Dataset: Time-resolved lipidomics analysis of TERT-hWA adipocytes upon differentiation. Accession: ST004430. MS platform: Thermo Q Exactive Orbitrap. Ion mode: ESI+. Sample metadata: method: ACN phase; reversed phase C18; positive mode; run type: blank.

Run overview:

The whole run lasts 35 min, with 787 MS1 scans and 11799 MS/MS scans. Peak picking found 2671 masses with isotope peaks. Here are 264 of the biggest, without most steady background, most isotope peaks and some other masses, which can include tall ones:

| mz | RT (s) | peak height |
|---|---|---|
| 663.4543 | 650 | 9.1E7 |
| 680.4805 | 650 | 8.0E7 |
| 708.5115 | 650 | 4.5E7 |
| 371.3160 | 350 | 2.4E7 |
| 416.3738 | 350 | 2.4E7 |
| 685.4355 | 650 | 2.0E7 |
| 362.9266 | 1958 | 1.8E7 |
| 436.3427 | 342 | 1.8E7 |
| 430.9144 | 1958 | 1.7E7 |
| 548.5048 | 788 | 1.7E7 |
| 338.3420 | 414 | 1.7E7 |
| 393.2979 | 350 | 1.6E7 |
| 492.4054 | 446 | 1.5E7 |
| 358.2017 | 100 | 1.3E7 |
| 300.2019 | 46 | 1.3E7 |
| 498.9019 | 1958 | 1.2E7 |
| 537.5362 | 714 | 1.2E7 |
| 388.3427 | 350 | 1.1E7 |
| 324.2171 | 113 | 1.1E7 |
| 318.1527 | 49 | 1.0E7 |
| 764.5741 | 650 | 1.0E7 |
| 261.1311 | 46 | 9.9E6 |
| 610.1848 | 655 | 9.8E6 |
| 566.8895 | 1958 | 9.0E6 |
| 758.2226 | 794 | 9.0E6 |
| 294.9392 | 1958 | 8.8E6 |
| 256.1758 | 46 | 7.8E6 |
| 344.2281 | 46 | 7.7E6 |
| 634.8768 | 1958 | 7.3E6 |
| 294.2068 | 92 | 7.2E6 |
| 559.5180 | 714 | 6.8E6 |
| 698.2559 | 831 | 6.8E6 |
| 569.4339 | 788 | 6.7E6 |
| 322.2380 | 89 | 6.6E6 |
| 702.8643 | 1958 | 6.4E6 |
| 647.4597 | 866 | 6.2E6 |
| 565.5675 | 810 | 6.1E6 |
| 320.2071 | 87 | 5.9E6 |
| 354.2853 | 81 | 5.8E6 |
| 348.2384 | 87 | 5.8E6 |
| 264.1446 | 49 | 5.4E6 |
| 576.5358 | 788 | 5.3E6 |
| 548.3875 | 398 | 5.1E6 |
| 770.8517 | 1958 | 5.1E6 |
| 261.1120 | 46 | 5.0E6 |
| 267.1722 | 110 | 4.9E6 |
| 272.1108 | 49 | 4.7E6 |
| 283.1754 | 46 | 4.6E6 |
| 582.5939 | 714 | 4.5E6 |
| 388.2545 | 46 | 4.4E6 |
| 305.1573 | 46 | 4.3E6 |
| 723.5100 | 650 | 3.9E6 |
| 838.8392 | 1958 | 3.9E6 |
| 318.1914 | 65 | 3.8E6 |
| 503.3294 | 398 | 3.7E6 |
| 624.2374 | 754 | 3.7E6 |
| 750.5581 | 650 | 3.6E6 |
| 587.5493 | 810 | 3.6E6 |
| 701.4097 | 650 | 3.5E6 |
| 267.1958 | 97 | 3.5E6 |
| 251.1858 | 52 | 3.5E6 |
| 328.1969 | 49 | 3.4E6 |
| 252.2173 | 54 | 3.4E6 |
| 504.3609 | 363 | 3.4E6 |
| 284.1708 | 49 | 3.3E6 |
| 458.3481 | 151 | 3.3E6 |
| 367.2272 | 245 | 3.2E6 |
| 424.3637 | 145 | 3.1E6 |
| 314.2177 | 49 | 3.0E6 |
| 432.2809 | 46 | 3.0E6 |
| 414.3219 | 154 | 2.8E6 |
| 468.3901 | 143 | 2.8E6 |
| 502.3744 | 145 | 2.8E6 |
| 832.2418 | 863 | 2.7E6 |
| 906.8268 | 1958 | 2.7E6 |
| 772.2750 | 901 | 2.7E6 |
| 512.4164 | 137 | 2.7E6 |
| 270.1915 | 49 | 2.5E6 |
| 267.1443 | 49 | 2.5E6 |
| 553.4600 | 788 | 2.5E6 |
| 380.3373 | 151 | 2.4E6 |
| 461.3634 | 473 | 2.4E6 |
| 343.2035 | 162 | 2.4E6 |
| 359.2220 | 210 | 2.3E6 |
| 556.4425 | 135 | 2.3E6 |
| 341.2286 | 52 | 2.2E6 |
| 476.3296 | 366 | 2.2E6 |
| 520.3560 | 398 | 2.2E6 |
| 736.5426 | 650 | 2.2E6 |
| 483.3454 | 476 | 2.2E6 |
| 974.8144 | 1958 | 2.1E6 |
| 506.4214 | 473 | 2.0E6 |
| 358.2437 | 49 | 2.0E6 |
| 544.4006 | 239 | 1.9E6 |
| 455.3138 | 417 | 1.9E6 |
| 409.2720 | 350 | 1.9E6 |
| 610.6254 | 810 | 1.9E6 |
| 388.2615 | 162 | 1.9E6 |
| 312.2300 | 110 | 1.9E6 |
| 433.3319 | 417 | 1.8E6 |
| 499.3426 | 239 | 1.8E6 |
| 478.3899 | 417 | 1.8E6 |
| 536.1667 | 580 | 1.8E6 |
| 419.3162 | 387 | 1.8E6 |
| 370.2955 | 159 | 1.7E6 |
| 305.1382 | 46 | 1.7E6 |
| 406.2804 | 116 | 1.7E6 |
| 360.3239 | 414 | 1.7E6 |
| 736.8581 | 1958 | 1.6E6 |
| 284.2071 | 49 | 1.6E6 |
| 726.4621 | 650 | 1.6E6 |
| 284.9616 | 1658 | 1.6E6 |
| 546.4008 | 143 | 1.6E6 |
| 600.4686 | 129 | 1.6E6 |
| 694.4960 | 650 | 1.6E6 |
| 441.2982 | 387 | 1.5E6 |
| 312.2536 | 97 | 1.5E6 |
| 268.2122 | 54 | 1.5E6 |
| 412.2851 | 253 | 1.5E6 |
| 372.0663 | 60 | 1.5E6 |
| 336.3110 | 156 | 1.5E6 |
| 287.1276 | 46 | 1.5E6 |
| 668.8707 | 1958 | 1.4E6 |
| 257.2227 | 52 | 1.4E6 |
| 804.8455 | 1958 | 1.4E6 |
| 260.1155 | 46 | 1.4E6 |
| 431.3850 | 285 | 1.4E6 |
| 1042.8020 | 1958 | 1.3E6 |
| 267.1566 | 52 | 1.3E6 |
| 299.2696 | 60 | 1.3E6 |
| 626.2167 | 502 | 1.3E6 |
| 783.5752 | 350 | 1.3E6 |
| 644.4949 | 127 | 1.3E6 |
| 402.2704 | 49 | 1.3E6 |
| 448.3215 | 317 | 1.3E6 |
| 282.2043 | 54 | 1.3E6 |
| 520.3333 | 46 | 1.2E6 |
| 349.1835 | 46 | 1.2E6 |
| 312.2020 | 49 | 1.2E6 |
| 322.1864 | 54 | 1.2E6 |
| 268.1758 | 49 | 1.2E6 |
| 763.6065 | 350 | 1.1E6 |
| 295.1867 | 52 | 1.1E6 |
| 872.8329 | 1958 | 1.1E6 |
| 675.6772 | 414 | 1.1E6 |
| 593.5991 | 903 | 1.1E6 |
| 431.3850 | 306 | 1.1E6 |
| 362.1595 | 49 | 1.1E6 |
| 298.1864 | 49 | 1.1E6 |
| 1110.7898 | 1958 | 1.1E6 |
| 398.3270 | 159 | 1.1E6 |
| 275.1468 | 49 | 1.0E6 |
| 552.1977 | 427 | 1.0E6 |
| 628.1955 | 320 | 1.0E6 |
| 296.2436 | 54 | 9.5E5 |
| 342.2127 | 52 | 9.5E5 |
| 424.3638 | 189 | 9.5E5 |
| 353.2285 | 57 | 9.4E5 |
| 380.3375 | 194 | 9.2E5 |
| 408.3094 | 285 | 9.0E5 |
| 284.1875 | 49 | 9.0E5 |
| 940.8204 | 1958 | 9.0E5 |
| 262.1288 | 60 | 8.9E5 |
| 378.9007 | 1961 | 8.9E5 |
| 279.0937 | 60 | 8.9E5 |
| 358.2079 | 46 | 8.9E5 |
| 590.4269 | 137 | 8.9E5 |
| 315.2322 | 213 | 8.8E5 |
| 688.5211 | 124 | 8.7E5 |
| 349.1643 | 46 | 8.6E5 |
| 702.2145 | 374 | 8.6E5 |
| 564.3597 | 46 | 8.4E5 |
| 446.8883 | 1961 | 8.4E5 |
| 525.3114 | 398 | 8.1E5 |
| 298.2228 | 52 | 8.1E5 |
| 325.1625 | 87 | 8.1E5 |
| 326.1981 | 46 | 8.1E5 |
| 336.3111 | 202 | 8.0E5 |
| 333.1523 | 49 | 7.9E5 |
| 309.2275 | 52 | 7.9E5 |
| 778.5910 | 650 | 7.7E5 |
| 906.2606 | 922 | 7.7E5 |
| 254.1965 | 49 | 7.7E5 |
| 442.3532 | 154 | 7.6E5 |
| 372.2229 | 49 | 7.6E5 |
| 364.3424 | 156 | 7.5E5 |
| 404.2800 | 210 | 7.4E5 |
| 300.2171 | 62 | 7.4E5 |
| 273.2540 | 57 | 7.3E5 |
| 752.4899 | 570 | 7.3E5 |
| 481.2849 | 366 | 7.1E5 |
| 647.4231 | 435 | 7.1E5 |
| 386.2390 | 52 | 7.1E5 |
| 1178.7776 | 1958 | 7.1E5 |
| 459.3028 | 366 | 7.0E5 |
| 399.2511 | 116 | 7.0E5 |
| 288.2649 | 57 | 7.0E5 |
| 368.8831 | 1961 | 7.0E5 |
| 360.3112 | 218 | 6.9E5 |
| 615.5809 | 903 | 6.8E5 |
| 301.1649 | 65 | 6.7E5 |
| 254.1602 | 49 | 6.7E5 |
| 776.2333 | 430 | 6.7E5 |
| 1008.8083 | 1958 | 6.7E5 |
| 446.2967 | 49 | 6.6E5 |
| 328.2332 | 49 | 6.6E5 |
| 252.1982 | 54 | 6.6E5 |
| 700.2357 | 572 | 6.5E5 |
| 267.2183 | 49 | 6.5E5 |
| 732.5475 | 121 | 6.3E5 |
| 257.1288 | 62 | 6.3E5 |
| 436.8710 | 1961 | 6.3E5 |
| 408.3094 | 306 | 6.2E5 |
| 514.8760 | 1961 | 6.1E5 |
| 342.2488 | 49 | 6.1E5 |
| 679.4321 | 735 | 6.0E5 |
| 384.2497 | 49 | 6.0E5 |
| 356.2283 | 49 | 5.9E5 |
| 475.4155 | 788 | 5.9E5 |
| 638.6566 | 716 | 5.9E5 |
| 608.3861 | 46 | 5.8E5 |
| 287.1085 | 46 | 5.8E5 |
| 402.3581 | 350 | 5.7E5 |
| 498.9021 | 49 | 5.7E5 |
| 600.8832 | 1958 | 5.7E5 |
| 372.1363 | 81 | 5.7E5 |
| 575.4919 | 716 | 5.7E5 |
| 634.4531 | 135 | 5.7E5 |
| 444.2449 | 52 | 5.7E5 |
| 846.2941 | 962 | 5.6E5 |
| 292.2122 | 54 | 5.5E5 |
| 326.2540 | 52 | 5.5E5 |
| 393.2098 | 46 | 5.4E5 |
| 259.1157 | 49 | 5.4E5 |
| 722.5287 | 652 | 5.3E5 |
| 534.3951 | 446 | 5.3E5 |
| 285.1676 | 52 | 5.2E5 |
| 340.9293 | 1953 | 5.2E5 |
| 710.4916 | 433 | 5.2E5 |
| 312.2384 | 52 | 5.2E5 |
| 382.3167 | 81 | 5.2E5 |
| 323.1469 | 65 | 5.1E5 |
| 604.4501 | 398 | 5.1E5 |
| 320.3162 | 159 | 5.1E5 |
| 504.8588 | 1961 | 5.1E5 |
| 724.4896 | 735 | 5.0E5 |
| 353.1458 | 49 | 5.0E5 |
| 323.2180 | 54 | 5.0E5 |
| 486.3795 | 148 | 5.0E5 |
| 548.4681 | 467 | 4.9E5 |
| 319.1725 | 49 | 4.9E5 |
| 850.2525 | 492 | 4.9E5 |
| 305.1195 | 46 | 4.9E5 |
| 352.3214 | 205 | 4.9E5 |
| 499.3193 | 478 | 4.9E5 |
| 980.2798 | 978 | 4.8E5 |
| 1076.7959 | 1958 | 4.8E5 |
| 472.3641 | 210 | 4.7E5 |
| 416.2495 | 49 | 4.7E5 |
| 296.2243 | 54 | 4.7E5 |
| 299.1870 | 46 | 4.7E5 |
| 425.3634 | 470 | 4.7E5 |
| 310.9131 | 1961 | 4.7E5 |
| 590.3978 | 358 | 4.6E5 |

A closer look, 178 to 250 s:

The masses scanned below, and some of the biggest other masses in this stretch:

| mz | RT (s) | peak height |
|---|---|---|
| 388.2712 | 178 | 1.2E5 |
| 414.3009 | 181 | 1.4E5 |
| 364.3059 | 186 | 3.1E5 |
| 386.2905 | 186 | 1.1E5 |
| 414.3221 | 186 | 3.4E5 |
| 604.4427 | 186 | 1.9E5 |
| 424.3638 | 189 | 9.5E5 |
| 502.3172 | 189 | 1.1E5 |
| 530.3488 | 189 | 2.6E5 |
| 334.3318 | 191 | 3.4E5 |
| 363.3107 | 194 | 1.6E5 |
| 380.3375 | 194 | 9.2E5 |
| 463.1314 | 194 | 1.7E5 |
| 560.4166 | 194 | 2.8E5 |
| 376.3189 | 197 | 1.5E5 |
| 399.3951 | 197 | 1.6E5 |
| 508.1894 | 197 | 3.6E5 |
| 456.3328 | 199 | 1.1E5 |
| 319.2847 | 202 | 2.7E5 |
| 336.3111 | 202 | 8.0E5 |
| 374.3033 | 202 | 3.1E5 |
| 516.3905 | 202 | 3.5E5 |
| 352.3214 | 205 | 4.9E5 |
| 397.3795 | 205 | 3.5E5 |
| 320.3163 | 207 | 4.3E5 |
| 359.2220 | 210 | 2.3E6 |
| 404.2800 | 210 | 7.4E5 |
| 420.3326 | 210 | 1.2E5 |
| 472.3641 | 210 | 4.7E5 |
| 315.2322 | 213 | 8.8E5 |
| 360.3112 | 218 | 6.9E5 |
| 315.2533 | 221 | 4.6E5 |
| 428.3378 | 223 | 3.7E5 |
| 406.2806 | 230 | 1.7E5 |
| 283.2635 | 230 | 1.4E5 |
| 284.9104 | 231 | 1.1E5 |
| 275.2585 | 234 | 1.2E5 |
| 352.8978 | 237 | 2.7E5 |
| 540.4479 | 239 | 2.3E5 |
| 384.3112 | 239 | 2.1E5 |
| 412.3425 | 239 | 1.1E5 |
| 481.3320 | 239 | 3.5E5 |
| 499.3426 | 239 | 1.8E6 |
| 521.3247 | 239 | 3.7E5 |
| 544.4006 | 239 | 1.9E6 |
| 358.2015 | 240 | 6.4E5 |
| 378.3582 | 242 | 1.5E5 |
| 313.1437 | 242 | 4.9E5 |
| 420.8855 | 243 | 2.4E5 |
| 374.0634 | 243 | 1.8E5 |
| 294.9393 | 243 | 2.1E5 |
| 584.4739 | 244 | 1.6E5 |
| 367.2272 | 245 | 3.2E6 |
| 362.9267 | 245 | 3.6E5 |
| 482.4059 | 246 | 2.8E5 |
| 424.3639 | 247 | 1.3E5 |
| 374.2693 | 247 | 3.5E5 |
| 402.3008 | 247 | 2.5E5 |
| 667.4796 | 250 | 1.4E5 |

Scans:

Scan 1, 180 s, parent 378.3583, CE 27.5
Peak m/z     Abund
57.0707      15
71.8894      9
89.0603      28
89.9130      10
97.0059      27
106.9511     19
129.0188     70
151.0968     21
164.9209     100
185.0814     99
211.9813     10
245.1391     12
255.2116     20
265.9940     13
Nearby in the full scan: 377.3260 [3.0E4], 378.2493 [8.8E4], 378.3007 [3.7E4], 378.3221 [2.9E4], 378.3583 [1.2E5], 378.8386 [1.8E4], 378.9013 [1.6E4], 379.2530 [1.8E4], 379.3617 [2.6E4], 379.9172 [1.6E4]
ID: Tentative composition C21H48NO4+. The spectrum may be mixed.

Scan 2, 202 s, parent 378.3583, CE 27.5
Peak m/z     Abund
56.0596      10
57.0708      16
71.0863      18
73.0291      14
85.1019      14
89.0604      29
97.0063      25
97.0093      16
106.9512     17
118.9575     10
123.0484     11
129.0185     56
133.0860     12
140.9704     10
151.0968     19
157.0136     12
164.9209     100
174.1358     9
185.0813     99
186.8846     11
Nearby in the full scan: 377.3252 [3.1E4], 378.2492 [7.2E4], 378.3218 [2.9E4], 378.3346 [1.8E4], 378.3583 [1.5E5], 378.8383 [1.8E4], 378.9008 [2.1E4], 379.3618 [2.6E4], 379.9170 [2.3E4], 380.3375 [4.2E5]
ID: Tentative composition C21H48NO4+. The spectrum may be mixed.

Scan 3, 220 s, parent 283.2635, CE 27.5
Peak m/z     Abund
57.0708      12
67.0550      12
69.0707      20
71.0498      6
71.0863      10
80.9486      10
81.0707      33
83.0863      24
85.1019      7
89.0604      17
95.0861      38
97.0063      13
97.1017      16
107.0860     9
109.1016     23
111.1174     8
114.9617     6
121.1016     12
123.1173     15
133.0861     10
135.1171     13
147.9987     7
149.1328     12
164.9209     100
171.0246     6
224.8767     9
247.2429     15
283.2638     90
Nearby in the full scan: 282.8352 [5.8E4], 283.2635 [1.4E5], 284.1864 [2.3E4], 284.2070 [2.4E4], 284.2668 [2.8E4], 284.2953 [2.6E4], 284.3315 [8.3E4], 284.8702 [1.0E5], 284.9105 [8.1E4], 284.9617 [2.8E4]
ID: Ion C18H35O2+, likely [M+H]+ of C18H34O2; structure open. The spectrum may be mixed.
Assigned peaks:
57.0708 = C4H9+
67.0550 = C5H7+
69.0707 = C5H9+
71.0498 = C4H7O+
71.0863 = C5H11+
81.0707 = C6H9+
83.0863 = C6H11+
85.1019 = C6H13+
95.0861 = C7H11+
97.1017 = C7H13+
107.0860 = C8H11+
109.1016 = C8H13+
111.1174 = C8H15+
121.1016 = C9H13+
123.1173 = C9H15+
135.1171 = C10H15+
149.1328 = C11H17+
247.2429 = C18H31+
283.2638 = precursor

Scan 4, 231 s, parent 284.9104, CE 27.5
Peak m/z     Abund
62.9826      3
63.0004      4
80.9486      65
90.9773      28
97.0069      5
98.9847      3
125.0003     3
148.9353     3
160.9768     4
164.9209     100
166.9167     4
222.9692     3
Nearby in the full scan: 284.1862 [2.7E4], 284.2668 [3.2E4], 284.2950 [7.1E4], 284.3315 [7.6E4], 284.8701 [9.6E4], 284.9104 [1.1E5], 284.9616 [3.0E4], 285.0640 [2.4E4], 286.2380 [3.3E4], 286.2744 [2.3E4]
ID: Reads as inorganic or metal-containing ion. The spectrum may be mixed.

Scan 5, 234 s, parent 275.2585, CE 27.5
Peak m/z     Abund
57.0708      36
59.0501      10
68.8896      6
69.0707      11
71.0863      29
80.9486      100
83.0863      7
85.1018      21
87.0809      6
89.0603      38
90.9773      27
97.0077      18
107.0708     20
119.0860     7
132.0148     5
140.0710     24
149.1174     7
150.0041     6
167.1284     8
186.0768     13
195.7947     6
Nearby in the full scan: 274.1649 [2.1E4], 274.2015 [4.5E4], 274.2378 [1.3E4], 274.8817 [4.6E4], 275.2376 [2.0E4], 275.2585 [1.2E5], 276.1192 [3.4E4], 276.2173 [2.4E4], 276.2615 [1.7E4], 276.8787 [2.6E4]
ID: Composition C16H35O3+; not identified further.

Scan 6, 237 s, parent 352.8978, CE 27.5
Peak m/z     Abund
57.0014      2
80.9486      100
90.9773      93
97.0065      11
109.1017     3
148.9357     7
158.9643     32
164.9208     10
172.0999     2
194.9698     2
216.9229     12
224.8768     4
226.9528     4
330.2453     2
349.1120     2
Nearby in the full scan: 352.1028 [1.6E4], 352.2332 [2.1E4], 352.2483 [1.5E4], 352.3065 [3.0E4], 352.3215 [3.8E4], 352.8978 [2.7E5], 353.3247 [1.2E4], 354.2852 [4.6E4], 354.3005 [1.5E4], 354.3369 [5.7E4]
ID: Reads as inorganic or metal-containing ion.

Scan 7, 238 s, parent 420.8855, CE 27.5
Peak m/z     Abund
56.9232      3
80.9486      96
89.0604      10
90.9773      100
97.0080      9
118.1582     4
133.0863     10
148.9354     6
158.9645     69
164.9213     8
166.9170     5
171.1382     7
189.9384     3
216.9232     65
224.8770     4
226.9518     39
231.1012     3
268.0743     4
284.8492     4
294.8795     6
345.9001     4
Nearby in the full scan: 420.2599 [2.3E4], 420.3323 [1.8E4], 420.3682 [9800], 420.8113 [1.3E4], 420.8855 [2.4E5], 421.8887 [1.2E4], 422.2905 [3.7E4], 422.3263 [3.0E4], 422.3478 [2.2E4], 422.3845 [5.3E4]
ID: Reads as inorganic or metal-containing ion.

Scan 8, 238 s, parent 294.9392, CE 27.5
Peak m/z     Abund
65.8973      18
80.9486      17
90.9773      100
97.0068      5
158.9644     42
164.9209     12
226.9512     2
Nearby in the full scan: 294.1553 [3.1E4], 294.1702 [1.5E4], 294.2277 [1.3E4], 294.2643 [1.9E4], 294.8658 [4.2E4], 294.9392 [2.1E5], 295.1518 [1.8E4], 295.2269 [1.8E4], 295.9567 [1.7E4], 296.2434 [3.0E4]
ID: Reads as salt cluster ion.

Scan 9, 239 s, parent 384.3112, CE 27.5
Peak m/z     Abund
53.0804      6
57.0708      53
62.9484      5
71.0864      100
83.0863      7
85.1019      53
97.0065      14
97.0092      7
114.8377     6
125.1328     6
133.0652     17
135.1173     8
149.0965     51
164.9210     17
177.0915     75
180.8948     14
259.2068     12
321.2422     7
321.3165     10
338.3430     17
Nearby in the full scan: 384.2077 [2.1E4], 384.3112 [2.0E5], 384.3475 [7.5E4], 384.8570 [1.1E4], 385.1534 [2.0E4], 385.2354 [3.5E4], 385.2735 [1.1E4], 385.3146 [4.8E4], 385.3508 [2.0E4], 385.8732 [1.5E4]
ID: Tentative composition C22H42NO4+.
Assigned peaks:
57.0708 = C4H9+
71.0864 = C5H11+
83.0863 = C6H11+
85.1019 = C6H13+
125.1328 = C9H17+
133.0652 = C9H9O+
135.1173 = C10H15+
149.0965 = C10H13O+
177.0915 = C11H13O2+

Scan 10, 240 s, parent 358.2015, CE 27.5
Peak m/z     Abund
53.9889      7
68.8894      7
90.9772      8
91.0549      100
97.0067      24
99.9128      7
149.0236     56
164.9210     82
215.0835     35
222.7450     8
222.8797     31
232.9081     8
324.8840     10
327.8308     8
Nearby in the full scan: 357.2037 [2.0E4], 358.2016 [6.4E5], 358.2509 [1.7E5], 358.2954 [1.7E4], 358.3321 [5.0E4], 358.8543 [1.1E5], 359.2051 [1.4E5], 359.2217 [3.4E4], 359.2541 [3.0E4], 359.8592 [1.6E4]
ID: Tentative composition C21H28NO4+. A better scan would help confirm this. Some main peaks are unassigned, so the spectrum may be mixed.

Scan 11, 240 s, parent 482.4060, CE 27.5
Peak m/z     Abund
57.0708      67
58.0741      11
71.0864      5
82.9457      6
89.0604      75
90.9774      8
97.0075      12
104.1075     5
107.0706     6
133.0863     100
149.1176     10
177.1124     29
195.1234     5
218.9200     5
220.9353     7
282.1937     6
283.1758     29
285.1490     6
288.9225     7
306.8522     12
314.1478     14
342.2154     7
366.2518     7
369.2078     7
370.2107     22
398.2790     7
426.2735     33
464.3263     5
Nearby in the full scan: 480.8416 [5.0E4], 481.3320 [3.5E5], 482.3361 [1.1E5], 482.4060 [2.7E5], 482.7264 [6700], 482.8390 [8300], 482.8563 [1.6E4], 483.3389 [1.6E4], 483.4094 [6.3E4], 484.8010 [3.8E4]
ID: Ion C25H56NO7+, likely [M+NH4]+ of C25H52O7; structure open. Likely class: Organooxygen compounds. A better scan would help confirm this.
Candidates for C25H52O7 [M+NH4]+, with the chance of each:
CCCCCCCCCCCCCOCCOCCOCCOCCOCCOCCO (0.22)
CCCCCCCCCCCC(C)OCCOCCOCCOCCOCCOCCO (in silico) (0.06)
not listed (0.72)
Assigned peaks:
57.0708 = C4H9+
71.0864 = C5H11+
107.0706 = C4H11O3+
149.1176 = C7H17O3+
195.1234 = C8H19O5+
283.1758 = C12H27O7+

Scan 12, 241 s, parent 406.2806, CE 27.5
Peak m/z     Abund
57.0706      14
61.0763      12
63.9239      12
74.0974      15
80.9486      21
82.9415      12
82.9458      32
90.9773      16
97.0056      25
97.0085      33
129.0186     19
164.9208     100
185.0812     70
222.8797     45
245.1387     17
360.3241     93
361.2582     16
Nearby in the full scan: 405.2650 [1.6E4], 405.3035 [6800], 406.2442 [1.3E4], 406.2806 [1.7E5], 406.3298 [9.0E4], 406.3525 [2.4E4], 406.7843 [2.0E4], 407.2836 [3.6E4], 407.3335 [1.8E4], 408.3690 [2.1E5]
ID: Tentative composition C20H40NO7+. A better scan would help confirm this. Some main peaks are unassigned, so the spectrum may be mixed.

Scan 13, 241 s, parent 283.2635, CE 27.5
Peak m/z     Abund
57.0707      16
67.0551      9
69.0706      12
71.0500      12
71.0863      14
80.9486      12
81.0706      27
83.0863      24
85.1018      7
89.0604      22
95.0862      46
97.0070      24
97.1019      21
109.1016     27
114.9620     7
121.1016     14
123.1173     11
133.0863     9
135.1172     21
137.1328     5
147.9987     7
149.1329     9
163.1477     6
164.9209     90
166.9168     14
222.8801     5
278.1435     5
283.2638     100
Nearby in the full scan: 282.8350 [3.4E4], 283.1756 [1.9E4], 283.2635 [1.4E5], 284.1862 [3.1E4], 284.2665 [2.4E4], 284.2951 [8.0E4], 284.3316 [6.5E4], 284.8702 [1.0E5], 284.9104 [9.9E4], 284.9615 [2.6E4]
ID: Ion C18H35O2+, likely [M+H]+ of C18H34O2; structure open.
Assigned peaks:
57.0707 = C4H9+
67.0551 = C5H7+
69.0706 = C5H9+
71.0500 = C4H7O+
71.0863 = C5H11+
81.0706 = C6H9+
83.0863 = C6H11+
85.1018 = C6H13+
95.0862 = C7H11+
97.1019 = C7H13+
109.1016 = C8H13+
121.1016 = C9H13+
123.1173 = C9H15+
135.1172 = C10H15+
137.1328 = C10H17+
149.1329 = C11H17+
283.2638 = precursor

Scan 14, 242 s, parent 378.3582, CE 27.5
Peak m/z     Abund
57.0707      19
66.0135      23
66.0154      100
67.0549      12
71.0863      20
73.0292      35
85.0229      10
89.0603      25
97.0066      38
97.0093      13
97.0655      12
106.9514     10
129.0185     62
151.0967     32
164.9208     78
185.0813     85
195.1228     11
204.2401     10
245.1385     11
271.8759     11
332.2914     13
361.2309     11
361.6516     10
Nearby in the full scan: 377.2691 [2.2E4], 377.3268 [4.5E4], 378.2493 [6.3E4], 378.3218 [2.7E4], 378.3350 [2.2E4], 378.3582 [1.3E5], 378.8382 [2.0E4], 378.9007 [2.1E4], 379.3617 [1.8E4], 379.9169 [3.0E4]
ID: Tentative composition C21H48NO4+. The spectrum may be mixed.

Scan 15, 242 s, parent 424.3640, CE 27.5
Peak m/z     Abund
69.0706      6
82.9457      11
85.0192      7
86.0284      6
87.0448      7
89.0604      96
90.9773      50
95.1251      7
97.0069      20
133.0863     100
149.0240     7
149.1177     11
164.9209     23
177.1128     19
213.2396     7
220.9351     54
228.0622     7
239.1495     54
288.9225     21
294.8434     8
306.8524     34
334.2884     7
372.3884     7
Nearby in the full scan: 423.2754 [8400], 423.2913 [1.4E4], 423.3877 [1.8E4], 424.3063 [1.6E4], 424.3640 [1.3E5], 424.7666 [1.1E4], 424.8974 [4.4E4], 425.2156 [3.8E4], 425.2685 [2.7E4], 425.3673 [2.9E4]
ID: Tentatively Laureth-5, CCCCCCCCCCCCOCCOCCOCCOCCOCCO or a related isomer (C22H46O6, [M+NH4]+).
Assigned peaks:
69.0706 = C5H9+
87.0448 = C4H7O2+
149.1177 = C7H17O3+
239.1495 = C10H23O6+

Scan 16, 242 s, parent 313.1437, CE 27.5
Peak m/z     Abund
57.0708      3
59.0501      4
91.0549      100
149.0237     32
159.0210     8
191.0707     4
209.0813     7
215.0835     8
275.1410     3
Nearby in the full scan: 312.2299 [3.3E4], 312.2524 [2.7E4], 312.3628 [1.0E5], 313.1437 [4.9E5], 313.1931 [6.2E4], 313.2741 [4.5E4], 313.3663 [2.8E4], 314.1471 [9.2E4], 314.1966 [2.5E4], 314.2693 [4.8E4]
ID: Likely Benzyl butyl phthalate, CCCCOC(=O)c1ccccc1C(=O)OCc1ccccc1 or a close isomer (C19H20O4, [M+H]+).
Assigned peaks:
91.0549 = C7H7+
149.0237 = C8H5O3+
209.0813 = C11H13O4+

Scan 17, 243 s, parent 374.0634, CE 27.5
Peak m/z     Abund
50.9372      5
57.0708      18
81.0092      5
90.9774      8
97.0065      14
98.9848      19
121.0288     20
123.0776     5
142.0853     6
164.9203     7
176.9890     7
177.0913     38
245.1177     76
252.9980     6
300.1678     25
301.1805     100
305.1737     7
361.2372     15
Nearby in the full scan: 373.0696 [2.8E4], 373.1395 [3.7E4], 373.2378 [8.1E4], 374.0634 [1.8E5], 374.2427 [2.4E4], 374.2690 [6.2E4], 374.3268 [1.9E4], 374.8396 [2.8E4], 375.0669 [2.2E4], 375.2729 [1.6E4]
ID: Reads as inorganic or metal-containing ion. A better scan would help confirm this.

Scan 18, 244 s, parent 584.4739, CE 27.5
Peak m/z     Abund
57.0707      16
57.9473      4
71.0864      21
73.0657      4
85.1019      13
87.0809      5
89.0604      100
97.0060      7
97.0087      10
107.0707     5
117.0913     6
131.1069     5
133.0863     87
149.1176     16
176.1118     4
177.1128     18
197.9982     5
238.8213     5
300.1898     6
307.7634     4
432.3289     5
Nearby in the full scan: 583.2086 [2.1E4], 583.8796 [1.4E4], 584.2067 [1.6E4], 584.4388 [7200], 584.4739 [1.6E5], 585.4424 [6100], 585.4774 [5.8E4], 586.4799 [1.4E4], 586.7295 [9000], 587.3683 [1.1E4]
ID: Tentatively CCCCCCCCCCCCCCOCCOCCOCCOCCOCCOCCOCCOCCO or a related isomer (C30H62O9, [M+NH4]+).
Assigned peaks:
57.0707 = C4H9+
71.0864 = C5H11+
73.0657 = C4H9O+
85.1019 = C6H13+
87.0809 = C5H11O+
89.0604 = C4H9O2+
107.0707 = C4H11O3+
117.0913 = C6H13O2+
131.1069 = C7H15O2+
133.0863 = C6H13O3+
149.1176 = C7H17O3+
177.1128 = C8H17O4+

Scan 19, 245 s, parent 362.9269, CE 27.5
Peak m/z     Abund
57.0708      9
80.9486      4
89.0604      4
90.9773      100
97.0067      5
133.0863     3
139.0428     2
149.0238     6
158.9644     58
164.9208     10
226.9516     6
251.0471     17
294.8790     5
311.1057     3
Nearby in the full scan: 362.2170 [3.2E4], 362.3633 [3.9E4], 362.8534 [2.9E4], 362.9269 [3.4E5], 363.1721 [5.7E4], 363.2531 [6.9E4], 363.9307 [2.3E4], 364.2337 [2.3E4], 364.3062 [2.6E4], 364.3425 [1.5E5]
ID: Reads as salt cluster ion.

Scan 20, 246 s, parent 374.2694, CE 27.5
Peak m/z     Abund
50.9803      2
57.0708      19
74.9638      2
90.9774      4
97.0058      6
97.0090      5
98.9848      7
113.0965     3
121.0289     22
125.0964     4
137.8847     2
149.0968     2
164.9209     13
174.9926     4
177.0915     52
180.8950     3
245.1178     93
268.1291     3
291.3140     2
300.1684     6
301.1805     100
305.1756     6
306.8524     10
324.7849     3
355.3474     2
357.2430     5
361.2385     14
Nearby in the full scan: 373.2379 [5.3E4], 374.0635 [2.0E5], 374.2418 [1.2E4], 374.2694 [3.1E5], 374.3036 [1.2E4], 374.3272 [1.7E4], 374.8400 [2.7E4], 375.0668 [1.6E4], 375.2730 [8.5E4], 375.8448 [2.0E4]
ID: Ion C23H36NO3+, likely [M+NH4]+ of C23H32O3; structure open.
Assigned peaks:
57.0708 = C4H9+
121.0289 = C7H5O2+
125.0964 = C8H13O+
177.0915 = C11H13O2+
245.1178 = C15H17O3+
301.1805 = C19H25O3+
357.2430 = C23H33O3+

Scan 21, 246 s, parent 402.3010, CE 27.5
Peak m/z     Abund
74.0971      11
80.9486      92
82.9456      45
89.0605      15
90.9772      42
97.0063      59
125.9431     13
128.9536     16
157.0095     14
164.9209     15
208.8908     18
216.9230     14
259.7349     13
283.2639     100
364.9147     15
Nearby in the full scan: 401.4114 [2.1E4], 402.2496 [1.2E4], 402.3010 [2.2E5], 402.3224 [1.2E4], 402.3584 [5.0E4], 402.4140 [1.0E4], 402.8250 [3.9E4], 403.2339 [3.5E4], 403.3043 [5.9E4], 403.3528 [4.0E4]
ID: Tentatively Cetilistat, CCCCCCCCCCCCCCCCOc1nc2ccc(C)cc2c(=O)o1 or a related isomer (C25H39NO3, [M+H]+). Some main peaks are unassigned, so the spectrum may be mixed.

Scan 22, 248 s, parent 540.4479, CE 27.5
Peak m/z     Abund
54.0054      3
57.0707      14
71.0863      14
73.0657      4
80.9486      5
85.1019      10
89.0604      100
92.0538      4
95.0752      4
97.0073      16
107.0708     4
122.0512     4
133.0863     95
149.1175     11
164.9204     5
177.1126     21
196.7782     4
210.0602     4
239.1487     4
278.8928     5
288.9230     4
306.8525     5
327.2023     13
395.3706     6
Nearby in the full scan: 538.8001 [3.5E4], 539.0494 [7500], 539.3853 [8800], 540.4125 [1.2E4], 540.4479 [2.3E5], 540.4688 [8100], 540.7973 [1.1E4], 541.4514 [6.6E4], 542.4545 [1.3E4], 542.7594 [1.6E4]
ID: Tentatively CCCCCCCCCCCCCCOCCOCCOCCOCCOCCOCCOCCO or a related isomer (C28H58O8, [M+NH4]+). Likely class: Organooxygen compounds.
Assigned peaks:
57.0707 = C4H9+
71.0863 = C5H11+
85.1019 = C6H13+
107.0708 = C4H11O3+
149.1175 = C7H17O3+
239.1487 = C10H23O6+
327.2023 = C14H31O8+

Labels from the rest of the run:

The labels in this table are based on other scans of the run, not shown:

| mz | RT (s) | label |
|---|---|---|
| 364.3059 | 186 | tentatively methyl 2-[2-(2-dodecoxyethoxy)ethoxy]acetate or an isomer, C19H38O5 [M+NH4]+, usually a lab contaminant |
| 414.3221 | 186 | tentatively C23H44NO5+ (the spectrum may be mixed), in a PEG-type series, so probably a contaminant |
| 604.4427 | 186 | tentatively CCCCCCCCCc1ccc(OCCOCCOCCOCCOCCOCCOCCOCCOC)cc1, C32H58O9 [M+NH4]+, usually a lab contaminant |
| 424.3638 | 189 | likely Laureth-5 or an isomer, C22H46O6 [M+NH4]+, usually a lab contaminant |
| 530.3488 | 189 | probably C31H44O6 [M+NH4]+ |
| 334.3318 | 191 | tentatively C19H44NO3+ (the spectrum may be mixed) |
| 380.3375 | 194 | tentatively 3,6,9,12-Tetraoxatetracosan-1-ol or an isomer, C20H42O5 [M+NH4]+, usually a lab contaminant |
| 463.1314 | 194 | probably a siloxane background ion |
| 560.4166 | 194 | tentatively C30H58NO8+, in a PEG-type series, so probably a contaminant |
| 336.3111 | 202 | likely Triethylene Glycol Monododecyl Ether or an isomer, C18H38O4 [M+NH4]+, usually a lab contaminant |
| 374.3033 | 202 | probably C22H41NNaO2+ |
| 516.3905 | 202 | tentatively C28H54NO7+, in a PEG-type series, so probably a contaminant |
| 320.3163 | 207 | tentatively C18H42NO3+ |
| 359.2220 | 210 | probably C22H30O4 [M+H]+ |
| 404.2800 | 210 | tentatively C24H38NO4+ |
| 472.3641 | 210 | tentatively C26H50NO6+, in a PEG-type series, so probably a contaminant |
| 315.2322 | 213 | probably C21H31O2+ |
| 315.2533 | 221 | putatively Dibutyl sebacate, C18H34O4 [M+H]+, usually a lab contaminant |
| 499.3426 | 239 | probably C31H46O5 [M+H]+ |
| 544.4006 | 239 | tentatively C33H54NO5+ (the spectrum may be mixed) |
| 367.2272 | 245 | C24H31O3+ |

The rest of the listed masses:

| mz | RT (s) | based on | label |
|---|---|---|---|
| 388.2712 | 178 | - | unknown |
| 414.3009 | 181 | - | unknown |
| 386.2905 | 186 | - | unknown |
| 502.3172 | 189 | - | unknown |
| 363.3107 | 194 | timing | probably [M+H]+ of the molecule that gives 380.3375 (tentatively 3,6,9,12-Tetraoxatetracosan-1-ol or an isomer), usually a lab contaminant |
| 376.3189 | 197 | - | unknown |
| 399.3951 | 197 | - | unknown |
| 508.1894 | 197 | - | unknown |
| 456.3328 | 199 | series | probably a PEG-type polymer or detergent, one of a series with steps of C2H4O |
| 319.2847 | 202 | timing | probably [M+H]+ of the molecule that gives 336.3111 (likely Triethylene Glycol Monododecyl Ether or an isomer), usually a lab contaminant |
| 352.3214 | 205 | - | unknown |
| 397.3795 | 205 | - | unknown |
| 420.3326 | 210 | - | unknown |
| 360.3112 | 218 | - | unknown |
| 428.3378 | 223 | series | probably a PEG-type polymer or detergent, one of a series with steps of C2H4O |
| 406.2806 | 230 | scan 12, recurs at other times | tentatively C20H40NO7+ (the spectrum may be mixed) (perhaps background, or a peak's tail) |
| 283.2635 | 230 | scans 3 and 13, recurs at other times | probably C18H34O2 [M+H]+ (the spectrum may be mixed) (perhaps background, or a peak's tail) |
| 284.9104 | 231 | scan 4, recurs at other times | probably an inorganic or metal-containing ion (perhaps background, or a peak's tail) |
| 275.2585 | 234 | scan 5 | probably C16H35O3+ |
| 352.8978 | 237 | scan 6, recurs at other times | probably an inorganic or metal-containing ion (perhaps background, or a peak's tail) |
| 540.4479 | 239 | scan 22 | tentatively CCCCCCCCCCCCCCOCCOCCOCCOCCOCCOCCOCCO or an isomer, C28H58O8 [M+NH4]+, usually a lab contaminant |
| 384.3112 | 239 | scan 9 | tentatively C22H42NO4+, in a PEG-type series, so probably a contaminant |
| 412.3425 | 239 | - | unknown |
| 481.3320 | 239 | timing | probably [M+H-H2O]+ of the molecule that gives 499.3426 (C31H46O5) |
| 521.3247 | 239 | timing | probably [M+Na]+ of the molecule that gives 499.3426 (C31H46O5) |
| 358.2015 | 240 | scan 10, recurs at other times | tentatively C21H28NO4+ (the spectrum may be mixed) (perhaps background, or a peak's tail) |
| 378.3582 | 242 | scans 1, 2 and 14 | tentatively C21H48NO4+ (the spectrum may be mixed) |
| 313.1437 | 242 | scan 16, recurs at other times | likely Benzyl butyl phthalate or an isomer, C19H20O4 [M+H]+, usually a lab contaminant (perhaps background, or a peak's tail) |
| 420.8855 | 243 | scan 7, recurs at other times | probably an inorganic or metal-containing ion (perhaps background, or a peak's tail) |
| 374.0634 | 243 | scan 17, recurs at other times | probably an inorganic or metal-containing ion (perhaps background, or a peak's tail) |
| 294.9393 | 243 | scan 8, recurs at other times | probably a salt cluster ion (perhaps background, or a peak's tail) |
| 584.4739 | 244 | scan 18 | tentatively CCCCCCCCCCCCCCOCCOCCOCCOCCOCCOCCOCCOCCO or an isomer, C30H62O9 [M+NH4]+, usually a lab contaminant |
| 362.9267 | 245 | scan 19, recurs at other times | probably a salt cluster ion (perhaps background, or a peak's tail) |
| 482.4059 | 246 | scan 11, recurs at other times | probably C25H52O7 [M+NH4]+ (perhaps background, or a peak's tail) |
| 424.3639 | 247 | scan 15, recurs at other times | tentatively Laureth-5 or an isomer, C22H46O6 [M+NH4]+, usually a lab contaminant (perhaps background, or a peak's tail) |
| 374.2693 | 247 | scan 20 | probably C23H32O3 [M+NH4]+ |
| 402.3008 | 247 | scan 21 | tentatively Cetilistat or an isomer, C25H39NO3 [M+H]+ (the spectrum may be mixed) |
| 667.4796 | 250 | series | probably a PEG-type polymer or detergent, one of a series with steps of C2H4O |

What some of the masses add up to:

- At 194 s, 2 masses probably come from one molecule, tentatively 3,6,9,12-Tetraoxatetracosan-1-ol or an isomer (C20H42O5), usually a lab contaminant: 380.3375 [M+NH4]+ and 363.3107 [M+H]+.
- At 202 s, 2 masses probably come from one molecule, likely Triethylene Glycol Monododecyl Ether or an isomer (C18H38O4), usually a lab contaminant: 336.3111 [M+NH4]+ and 319.2847 [M+H]+.
- At 239 s, 3 masses probably come from one molecule, C31H46O5: 499.3426 [M+H]+, 521.3247 [M+Na]+ and 481.3320 [M+H-H2O]+.